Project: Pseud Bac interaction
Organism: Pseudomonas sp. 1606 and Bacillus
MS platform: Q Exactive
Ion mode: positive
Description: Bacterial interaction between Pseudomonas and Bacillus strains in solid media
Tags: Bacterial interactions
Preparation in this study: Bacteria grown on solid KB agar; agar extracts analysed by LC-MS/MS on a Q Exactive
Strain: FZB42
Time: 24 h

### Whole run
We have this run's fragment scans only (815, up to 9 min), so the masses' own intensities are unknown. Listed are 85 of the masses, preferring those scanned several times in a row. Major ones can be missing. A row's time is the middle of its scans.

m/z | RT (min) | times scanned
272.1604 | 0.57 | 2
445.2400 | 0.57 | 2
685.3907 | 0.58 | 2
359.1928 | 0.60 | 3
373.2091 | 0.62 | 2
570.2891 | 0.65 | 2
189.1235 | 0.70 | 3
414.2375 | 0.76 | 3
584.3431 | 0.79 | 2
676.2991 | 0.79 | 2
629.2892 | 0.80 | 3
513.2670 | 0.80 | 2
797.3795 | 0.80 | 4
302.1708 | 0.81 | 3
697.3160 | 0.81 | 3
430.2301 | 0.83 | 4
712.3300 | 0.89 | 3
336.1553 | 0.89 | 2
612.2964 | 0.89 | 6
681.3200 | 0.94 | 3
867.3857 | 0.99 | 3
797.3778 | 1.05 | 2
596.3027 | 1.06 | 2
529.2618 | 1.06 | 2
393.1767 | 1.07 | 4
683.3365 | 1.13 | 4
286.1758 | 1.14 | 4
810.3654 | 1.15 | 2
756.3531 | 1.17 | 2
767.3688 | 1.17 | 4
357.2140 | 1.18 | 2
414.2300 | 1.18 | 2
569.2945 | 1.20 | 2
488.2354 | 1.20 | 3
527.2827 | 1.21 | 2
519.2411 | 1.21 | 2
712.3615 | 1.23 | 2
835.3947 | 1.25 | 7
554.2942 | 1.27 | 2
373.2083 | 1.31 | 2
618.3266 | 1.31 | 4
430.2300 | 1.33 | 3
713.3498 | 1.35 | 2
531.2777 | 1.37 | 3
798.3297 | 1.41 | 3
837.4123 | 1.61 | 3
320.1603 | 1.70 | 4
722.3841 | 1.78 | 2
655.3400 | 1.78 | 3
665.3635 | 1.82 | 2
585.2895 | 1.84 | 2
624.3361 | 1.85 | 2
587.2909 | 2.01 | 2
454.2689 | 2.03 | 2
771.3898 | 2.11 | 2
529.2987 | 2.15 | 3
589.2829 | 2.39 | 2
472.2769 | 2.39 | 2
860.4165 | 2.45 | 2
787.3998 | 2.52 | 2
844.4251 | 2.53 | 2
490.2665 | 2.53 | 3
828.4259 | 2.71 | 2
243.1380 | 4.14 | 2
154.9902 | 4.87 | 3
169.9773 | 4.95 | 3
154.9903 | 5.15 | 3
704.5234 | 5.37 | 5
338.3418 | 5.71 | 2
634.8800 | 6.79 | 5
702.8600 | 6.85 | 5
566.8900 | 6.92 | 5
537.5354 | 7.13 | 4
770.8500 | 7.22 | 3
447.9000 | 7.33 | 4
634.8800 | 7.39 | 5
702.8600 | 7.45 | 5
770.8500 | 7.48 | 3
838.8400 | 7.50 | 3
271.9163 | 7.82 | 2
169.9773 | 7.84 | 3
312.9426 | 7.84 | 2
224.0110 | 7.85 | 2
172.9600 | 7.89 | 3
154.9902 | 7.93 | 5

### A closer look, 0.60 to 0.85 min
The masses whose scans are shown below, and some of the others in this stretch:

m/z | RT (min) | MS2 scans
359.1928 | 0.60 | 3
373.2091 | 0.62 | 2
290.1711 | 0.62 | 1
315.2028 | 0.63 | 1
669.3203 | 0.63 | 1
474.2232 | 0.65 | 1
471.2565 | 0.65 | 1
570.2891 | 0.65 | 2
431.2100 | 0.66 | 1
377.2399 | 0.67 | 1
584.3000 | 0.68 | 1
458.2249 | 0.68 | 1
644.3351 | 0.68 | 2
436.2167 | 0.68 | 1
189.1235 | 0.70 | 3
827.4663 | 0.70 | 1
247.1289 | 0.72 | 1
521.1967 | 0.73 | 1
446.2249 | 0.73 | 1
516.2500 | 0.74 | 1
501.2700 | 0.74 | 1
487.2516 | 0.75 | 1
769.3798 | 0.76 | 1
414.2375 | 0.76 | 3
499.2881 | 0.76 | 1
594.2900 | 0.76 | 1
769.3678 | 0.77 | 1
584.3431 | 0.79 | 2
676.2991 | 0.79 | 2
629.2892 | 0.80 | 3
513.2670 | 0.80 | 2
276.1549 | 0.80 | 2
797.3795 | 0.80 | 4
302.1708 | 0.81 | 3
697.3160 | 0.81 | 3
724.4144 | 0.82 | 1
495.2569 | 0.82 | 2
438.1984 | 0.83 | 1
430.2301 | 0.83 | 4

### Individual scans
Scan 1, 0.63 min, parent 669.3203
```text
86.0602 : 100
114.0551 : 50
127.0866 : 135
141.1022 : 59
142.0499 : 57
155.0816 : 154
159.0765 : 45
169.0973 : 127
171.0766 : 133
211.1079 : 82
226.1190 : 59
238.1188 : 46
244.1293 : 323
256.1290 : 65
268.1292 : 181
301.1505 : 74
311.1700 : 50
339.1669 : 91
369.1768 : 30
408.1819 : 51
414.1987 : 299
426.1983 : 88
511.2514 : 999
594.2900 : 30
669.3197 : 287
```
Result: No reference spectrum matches. Tentative formulas, best first: C28H45N8O11+, score 0.19. By mass alone: 171.0766 C7H11N2O3+, 169.0973 C8H13N2O2+, 142.0499 C6H8NO3+, 141.1022 C7H13N2O+, 86.0602 C4H8NO+.

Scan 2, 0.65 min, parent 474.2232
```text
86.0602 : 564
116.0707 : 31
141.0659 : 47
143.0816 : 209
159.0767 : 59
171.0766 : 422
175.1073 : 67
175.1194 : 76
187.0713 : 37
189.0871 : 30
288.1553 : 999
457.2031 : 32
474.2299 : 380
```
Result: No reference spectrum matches. Tentative formulas, best first: C24H32N3O7+, score 0.58. The first would be C24H31N3O7 as [M+H]+. Under C24H32N3O7+: peaks explained: 288.1553 C12H22N3O5+, 175.1073 C7H15N2O3+, 171.0766 C7H11N2O3+, 159.0767 C6H11N2O3+, 143.0816 C6H11N2O2+, 141.0659 C6H9N2O2+, 86.0602 C4H8NO+.

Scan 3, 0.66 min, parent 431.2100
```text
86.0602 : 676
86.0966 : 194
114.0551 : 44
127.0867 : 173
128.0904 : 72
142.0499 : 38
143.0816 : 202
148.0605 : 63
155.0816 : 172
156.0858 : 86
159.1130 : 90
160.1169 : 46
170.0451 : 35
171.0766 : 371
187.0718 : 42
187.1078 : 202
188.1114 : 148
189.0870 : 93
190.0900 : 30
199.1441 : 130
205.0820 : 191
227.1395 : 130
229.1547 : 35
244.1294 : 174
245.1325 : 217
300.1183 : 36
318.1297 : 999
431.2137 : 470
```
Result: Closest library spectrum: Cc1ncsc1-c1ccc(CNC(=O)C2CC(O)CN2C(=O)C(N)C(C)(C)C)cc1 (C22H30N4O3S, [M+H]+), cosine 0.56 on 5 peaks; too weak to name it. No confident formula. By mass alone: 171.0766 C7H11N2O3+, 159.1130 C7H15N2O2+, 148.0605 C5H10NO4+, 143.0816 C6H11N2O2+, 86.0966 C5H12N+, 86.0602 C4H8NO+.

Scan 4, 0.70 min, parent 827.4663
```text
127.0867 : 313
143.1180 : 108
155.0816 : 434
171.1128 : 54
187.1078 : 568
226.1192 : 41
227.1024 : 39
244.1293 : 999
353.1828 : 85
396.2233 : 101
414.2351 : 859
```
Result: The ion at 414.2351 would be the monomer if this is a proton-bound dimer. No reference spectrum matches. No confident formula. By mass alone: 171.1128 C8H15N2O2+, 143.1180 C7H15N2O+.

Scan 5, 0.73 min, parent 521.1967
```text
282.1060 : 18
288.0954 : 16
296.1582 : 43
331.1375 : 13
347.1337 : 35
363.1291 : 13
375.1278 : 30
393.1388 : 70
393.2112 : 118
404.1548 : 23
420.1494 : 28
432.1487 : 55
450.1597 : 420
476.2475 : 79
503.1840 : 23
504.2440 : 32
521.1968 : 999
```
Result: Likely formula C20H30N6O9 ([M+Na]+, ion C20H30N6NaO9+).
Peak assignments: 282.1060 = C10H17N3NaO5+ | 296.1582 = C12H23N3NaO4+ | 375.1278 = C15H20N4NaO6+ | 393.1388 = C15H22N4NaO7+ | 393.2112 = C17H30N4NaO5+ | 404.1548 = C16H23N5NaO6+ | 420.1494 = C16H23N5NaO7+ | 432.1487 = C17H23N5NaO7+ (loss of C3H7NO2) | 450.1597 = C17H25N5NaO8+ (loss of C3H5NO) | 521.1968 = C20H30N6NaO9+ (precursor)

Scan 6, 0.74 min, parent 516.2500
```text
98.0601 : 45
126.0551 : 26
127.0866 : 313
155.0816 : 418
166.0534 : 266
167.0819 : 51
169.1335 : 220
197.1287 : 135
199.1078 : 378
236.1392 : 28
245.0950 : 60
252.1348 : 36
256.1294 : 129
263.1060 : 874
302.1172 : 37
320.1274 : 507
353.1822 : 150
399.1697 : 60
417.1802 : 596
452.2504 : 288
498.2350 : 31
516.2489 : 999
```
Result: Likely formula C22H37N5O7S ([M+H]+, ion C22H38N5O7S+).
Peak assignments: 98.0601 = C5H8NO+ | 166.0534 = C5H12NO3S+ | 167.0819 = C8H11N2O2+ | 169.1335 = C9H17N2O+ | 197.1287 = C10H17N2O2+ | 199.1078 = C9H15N2O3+ | 252.1348 = C12H18N3O3+ | 256.1294 = C11H18N3O4+ | 302.1172 = C12H20N3O4S+ | 353.1822 = C16H25N4O5+ | 399.1697 = C17H27N4O5S+ | 417.1802 = C17H29N4O6S+ (loss of C5H9NO) | 452.2504 = C21H34N5O6+ (loss of CH4OS) | 516.2489 = C22H38N5O7S+ (precursor)

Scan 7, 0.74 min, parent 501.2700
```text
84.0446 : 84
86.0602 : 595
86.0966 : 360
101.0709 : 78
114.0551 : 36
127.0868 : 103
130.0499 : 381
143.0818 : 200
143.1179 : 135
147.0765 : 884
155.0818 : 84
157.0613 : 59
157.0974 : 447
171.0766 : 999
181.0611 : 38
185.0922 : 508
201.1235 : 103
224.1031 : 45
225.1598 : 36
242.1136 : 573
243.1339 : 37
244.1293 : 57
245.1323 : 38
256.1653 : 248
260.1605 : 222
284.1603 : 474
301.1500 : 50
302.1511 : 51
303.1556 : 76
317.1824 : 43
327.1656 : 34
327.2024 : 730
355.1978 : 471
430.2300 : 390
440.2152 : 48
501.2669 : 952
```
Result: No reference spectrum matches. Tentative formulas, best first: C26H37N4O6+, score 0.44. By mass alone: 171.0766 C7H11N2O3+, 157.0974 C7H13N2O2+, 157.0613 C6H9N2O3+, 147.0765 C5H11N2O3+, 143.1179 C7H15N2O+, 143.0818 C6H11N2O2+, 130.0499 C5H8NO3+, 101.0709 C4H9N2O+, 86.0966 C5H12N+, 86.0602 C4H8NO+, 84.0446 C4H6NO+.

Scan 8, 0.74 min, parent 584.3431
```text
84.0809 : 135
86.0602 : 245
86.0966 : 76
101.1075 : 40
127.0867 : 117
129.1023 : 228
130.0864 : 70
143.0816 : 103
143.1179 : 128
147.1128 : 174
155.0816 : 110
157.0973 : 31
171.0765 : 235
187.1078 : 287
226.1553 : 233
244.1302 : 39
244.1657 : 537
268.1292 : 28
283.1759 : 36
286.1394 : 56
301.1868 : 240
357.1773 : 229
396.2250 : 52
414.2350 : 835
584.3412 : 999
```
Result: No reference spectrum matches. No confident formula. By mass alone: 171.0765 C7H11N2O3+, 147.1128 C6H15N2O2+, 143.1179 C7H15N2O+, 143.0816 C6H11N2O2+, 130.0864 C6H12NO2+, 129.1023 C6H13N2O+, 86.0966 C5H12N+, 86.0602 C4H8NO+, 84.0809 C5H10N+.

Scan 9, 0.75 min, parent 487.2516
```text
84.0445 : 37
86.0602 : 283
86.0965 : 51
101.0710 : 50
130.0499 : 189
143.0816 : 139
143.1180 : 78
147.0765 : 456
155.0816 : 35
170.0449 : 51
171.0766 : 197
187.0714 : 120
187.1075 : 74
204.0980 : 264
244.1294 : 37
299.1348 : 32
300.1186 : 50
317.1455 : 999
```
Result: Likely formula C20H34N6O8 ([M+H]+, ion C20H35N6O8+). This scan alone may not settle the call.
Peak assignments: 86.0602 = C4H8NO+ | 86.0965 = C5H12N+ | 101.0710 = C4H9N2O+ | 130.0499 = C5H8NO3+ | 143.0816 = C6H11N2O2+ | 143.1180 = C7H15N2O+ | 147.0765 = C5H11N2O3+ | 170.0449 = C7H8NO4+ | 171.0766 = C7H11N2O3+ | 187.0714 = C7H11N2O4+ | 187.1075 = C8H15N2O3+ | 204.0980 = C7H14N3O4+ | 300.1186 = C12H18N3O6+ | 317.1455 = C12H21N4O6+

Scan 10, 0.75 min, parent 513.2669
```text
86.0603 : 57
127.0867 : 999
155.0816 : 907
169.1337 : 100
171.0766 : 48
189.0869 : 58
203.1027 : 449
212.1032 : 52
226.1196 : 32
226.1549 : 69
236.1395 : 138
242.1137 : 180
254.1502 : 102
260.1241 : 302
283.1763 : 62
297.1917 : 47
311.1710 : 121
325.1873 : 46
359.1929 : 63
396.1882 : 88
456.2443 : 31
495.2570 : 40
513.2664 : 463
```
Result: [M+H]+ of C22H36N6O8; probably CC(C)C(NC(=O)C1CCCN1C(=O)CN)C(=O)NCC(=O)N1CCCC1C(=O)NC(CO)C(=O)O or a near isomer.
Peak assignments: 86.0603 = C4H8NO+ | 169.1337 = C9H17N2O+ | 171.0766 = C7H11N2O3+ | 189.0869 = C7H13N2O4+ | 203.1027 = C8H15N2O4+ | 212.1032 = C9H14N3O3+ | 226.1549 = C11H20N3O2+ | 236.1395 = C12H18N3O2+ | 242.1137 = C10H16N3O4+ | 254.1502 = C12H20N3O3+ | 260.1241 = C10H18N3O5+ | 325.1873 = C15H25N4O4+ | 359.1929 = C15H27N4O6+ | 396.1882 = C17H26N5O6+ | 513.2664 = C22H37N6O8+ (precursor)

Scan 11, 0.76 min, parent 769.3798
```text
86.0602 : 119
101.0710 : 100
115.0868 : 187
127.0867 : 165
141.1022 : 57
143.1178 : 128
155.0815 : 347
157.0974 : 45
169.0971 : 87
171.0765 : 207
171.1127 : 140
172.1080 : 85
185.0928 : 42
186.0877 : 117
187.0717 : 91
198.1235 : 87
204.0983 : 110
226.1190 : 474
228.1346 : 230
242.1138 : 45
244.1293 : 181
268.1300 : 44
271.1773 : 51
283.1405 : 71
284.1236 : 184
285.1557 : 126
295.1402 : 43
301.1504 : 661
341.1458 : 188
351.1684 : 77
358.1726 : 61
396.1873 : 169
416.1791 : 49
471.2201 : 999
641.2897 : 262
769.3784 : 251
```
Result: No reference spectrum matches. No confident formula. By mass alone: 172.1080 C7H14N3O2+, 171.1127 C8H15N2O2+, 171.0765 C7H11N2O3+, 169.0971 C8H13N2O2+, 143.1178 C7H15N2O+, 141.1022 C7H13N2O+, 115.0868 C5H11N2O+, 101.0710 C4H9N2O+, 86.0602 C4H8NO+.

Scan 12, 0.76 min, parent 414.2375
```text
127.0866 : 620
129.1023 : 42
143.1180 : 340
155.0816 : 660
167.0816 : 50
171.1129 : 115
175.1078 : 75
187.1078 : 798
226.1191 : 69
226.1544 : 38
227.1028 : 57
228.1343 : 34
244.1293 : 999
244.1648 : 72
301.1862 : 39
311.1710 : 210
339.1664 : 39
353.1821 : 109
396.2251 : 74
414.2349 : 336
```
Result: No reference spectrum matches. Tentative formulas, best first: C23H32N3O4+, score 0.25. By mass alone: 171.1129 C8H15N2O2+, 167.0816 C8H11N2O2+, 143.1180 C7H15N2O+.

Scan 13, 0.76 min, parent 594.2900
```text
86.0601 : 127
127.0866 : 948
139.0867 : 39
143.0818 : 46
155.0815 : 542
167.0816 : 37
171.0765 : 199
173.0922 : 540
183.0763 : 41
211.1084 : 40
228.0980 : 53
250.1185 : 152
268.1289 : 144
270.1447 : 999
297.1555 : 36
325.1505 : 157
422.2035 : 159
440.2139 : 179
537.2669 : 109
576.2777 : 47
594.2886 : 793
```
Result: [M+H]+ of C26H39N7O9; a weak lead is NCC(=O)N1CCCC1C(=O)N1CC(O)CC1C(=O)NCC(=O)N1CCCC1C(=O)N1CC(O)CC1C(=O)NCC=O or something close to it.
Peak assignments: 86.0601 = C4H8NO+ | 143.0818 = C6H11N2O2+ | 171.0765 = C7H11N2O3+ | 173.0922 = C7H13N2O3+ | 183.0763 = C8H11N2O3+ | 228.0980 = C9H14N3O4+ | 250.1185 = C12H16N3O3+ | 268.1289 = C12H18N3O4+ | 270.1447 = C12H20N3O4+ | 422.2035 = C19H28N5O6+ | 440.2139 = C19H30N5O7+ | 537.2669 = C24H37N6O8+ (loss of C2H3NO) | 576.2777 = C26H38N7O8+ (loss of H2O) | 594.2886 = C26H40N7O9+ (precursor)

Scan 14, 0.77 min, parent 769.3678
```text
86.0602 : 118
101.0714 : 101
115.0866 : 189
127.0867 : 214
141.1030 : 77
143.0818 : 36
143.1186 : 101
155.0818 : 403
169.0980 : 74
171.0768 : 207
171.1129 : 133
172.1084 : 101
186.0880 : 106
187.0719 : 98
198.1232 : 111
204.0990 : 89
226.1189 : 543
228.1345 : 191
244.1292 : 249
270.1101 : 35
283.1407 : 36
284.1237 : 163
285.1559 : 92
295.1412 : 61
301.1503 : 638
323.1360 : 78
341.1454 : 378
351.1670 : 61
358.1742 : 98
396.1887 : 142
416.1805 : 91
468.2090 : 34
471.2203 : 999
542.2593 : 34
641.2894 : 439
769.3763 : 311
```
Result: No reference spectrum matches. No confident formula. By mass alone: 172.1084 C7H14N3O2+, 171.1129 C8H15N2O2+, 171.0768 C7H11N2O3+, 115.0866 C5H11N2O+, 101.0714 C4H9N2O+, 86.0602 C4H8NO+.

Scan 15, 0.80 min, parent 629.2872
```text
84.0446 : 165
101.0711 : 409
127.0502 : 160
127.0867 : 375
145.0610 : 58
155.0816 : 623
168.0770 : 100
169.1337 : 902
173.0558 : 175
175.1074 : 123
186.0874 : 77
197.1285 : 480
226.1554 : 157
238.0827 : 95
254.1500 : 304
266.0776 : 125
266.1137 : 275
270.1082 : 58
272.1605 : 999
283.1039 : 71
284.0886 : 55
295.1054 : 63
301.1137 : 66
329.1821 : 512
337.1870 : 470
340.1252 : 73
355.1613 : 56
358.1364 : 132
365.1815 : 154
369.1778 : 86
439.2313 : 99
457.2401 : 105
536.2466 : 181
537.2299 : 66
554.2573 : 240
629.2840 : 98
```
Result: Likely formula C25H40N8O11 ([M+H]+, ion C25H41N8O11+).
Peak assignments: 84.0446 = C4H6NO+ | 101.0711 = C4H9N2O+ | 127.0502 = C5H7N2O2+ | 145.0610 = C5H9N2O3+ | 168.0770 = C7H10N3O2+ | 169.1337 = C9H17N2O+ | 173.0558 = C6H9N2O4+ | 175.1074 = C7H15N2O3+ | 186.0874 = C7H12N3O3+ | 197.1285 = C10H17N2O2+ | 226.1554 = C11H20N3O2+ | 238.0827 = C10H12N3O4+ | 254.1500 = C12H20N3O3+ | 266.0776 = C11H12N3O5+ | 266.1137 = C12H16N3O4+ | 270.1082 = C11H16N3O5+ | 272.1605 = C12H22N3O4+ | 283.1039 = C11H15N4O5+ | 295.1054 = C13H11N8O+ | 329.1821 = C14H25N4O5+ | 358.1364 = C13H20N5O7+ | 369.1778 = C16H25N4O6+ | 439.2313 = C19H31N6O6+ | 536.2466 = C23H34N7O8+ (loss of C2H7NO3) | 537.2299 = C23H33N6O9+ (loss of C2H8N2O2) | 554.2573 = C23H36N7O9+ (loss of C2H5NO2) | 629.2840 = C25H41N8O11+ (precursor)
Possible structures for C25H40N8O11 [M+H]+ (probability): CC(C)C(NC(=O)C1CCCN1C(=O)CNC(=O)C(CCC(N)=O)NC(=O)C(CC(=O)O)NC(=O)CN)C(=O)NCC(=O)O (in silico), p=0.17 | other, p=0.83

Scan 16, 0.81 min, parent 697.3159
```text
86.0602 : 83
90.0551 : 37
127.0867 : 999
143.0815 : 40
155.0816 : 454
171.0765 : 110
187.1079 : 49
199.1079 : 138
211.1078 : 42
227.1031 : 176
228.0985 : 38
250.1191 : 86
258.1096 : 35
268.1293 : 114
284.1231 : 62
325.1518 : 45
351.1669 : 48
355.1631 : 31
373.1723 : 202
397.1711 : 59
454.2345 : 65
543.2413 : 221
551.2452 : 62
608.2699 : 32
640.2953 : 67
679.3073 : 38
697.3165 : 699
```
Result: Tentative composition C29H45N8O12+.
Peak assignments: 86.0602 = C4H8NO+ | 143.0815 = C6H11N2O2+ | 171.0765 = C7H11N2O3+ | 187.1079 = C8H15N2O3+ | 199.1079 = C9H15N2O3+ | 211.1078 = C10H15N2O3+ | 227.1031 = C10H15N2O4+ | 250.1191 = C12H16N3O3+ | 268.1293 = C12H18N3O4+ | 543.2413 = C22H35N6O10+ | 551.2452 = C24H35N6O9+ | 640.2953 = C27H42N7O11+ (loss of C2H3NO) | 697.3165 = C29H45N8O12+ (precursor)
Possible structures for C29H44N8O12 [M+H]+ (probability): CC(NC(=O)CNC(=O)C(CCC(=O)O)NC(=O)C1CCCN1C(=O)CNC(=O)C1CC(O)CN1C(=O)C1CCCN1C(=O)CN)C(=O)O (in silico), p=0.10 | other, p=0.90

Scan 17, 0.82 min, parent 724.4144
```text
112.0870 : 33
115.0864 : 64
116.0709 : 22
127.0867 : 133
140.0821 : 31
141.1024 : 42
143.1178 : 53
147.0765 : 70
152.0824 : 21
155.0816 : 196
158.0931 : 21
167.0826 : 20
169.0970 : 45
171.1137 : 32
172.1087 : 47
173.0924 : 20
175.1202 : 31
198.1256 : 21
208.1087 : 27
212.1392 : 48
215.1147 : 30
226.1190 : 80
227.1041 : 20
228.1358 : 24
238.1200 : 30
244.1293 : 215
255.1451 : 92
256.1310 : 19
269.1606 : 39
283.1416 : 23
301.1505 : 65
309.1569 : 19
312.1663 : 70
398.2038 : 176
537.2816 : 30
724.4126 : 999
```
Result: Tentative composition C31H54N11O9+.
Peak assignments: 112.0870 = C5H10N3+ | 115.0864 = C5H11N2O+ | 116.0709 = C5H10NO2+ | 140.0821 = C6H10N3O+ | 141.1024 = C7H13N2O+ | 143.1178 = C7H15N2O+ | 147.0765 = C5H11N2O3+ | 152.0824 = C7H10N3O+ | 158.0931 = C6H12N3O2+ | 167.0826 = C8H11N2O2+ | 169.0970 = C8H13N2O2+ | 171.1137 = C8H15N2O2+ | 172.1087 = C7H14N3O2+ | 173.0924 = C7H13N2O3+ | 208.1087 = C10H14N3O2+ | 212.1392 = C10H18N3O2+ | 215.1147 = C8H15N4O3+ | 226.1190 = C10H16N3O3+ | 227.1041 = C11H11N6+ | 238.1200 = C13H18O4+• | 244.1293 = C10H18N3O4+ | 255.1451 = C11H19N4O3+ | 256.1310 = C12H14N7+ | 283.1416 = C13H15N8+ | 724.4126 = C31H54N11O9+ (precursor)

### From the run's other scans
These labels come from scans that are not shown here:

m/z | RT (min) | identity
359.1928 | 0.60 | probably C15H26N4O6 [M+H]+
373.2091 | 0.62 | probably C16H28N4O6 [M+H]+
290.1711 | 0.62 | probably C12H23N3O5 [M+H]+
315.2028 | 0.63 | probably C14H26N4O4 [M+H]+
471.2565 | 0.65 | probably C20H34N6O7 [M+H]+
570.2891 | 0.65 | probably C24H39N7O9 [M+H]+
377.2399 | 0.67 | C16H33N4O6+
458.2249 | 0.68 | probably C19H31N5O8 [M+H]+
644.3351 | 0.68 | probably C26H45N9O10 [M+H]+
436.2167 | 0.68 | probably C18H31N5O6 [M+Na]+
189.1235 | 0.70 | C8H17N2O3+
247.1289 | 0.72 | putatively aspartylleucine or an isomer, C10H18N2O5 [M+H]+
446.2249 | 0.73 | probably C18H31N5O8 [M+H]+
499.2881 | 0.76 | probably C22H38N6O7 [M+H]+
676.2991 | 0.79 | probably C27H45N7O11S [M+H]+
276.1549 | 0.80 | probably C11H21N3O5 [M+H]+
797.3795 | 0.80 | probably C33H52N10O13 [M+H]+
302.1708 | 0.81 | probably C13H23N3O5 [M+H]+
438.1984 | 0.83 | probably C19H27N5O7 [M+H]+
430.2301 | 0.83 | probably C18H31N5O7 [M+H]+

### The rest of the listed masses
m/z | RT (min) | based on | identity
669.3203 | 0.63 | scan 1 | unknown
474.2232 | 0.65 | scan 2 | unknown
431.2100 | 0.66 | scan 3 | unknown
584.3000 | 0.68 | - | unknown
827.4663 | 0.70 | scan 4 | unknown
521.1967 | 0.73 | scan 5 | probably C20H30N6O9 [M+Na]+
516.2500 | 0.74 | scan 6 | probably C22H37N5O7S [M+H]+
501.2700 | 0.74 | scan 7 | unknown
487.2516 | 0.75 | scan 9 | probably C20H34N6O8 [M+H]+
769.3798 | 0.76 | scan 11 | unknown
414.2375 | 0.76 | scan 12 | unknown
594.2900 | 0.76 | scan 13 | tentatively NCC(=O)N1CCCC1C(=O)N1CC(O)CC1C(=O)NCC(=O)N1CCCC1C(=O)N1CC(O)CC1C(=O)NCC=O or an isomer, C26H39N7O9 [M+H]+
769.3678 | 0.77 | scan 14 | unknown
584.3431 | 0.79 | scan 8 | unknown
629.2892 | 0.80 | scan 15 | probably C25H40N8O11 [M+H]+
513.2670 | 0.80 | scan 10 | likely CC(C)C(NC(=O)C1CCCN1C(=O)CN)C(=O)NCC(=O)N1CCCC1C(=O)NC(CO)C(=O)O or an isomer, C22H36N6O8 [M+H]+
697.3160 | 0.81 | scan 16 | tentatively C29H45N8O12+
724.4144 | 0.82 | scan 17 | tentatively C31H54N11O9+
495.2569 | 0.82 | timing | probably [M+H-H2O]+ of the molecule that gives 513.2670 (C22H36N6O8)

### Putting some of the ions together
- At 0.80 min, 2 masses probably come from one molecule, likely CC(C)C(NC(=O)C1CCCN1C(=O)CN)C(=O)NCC(=O)N1CCCC1C(=O)NC(CO)C(=O)O or an isomer (C22H36N6O8): 513.2670 [M+H]+ and 495.2569 [M+H-H2O]+.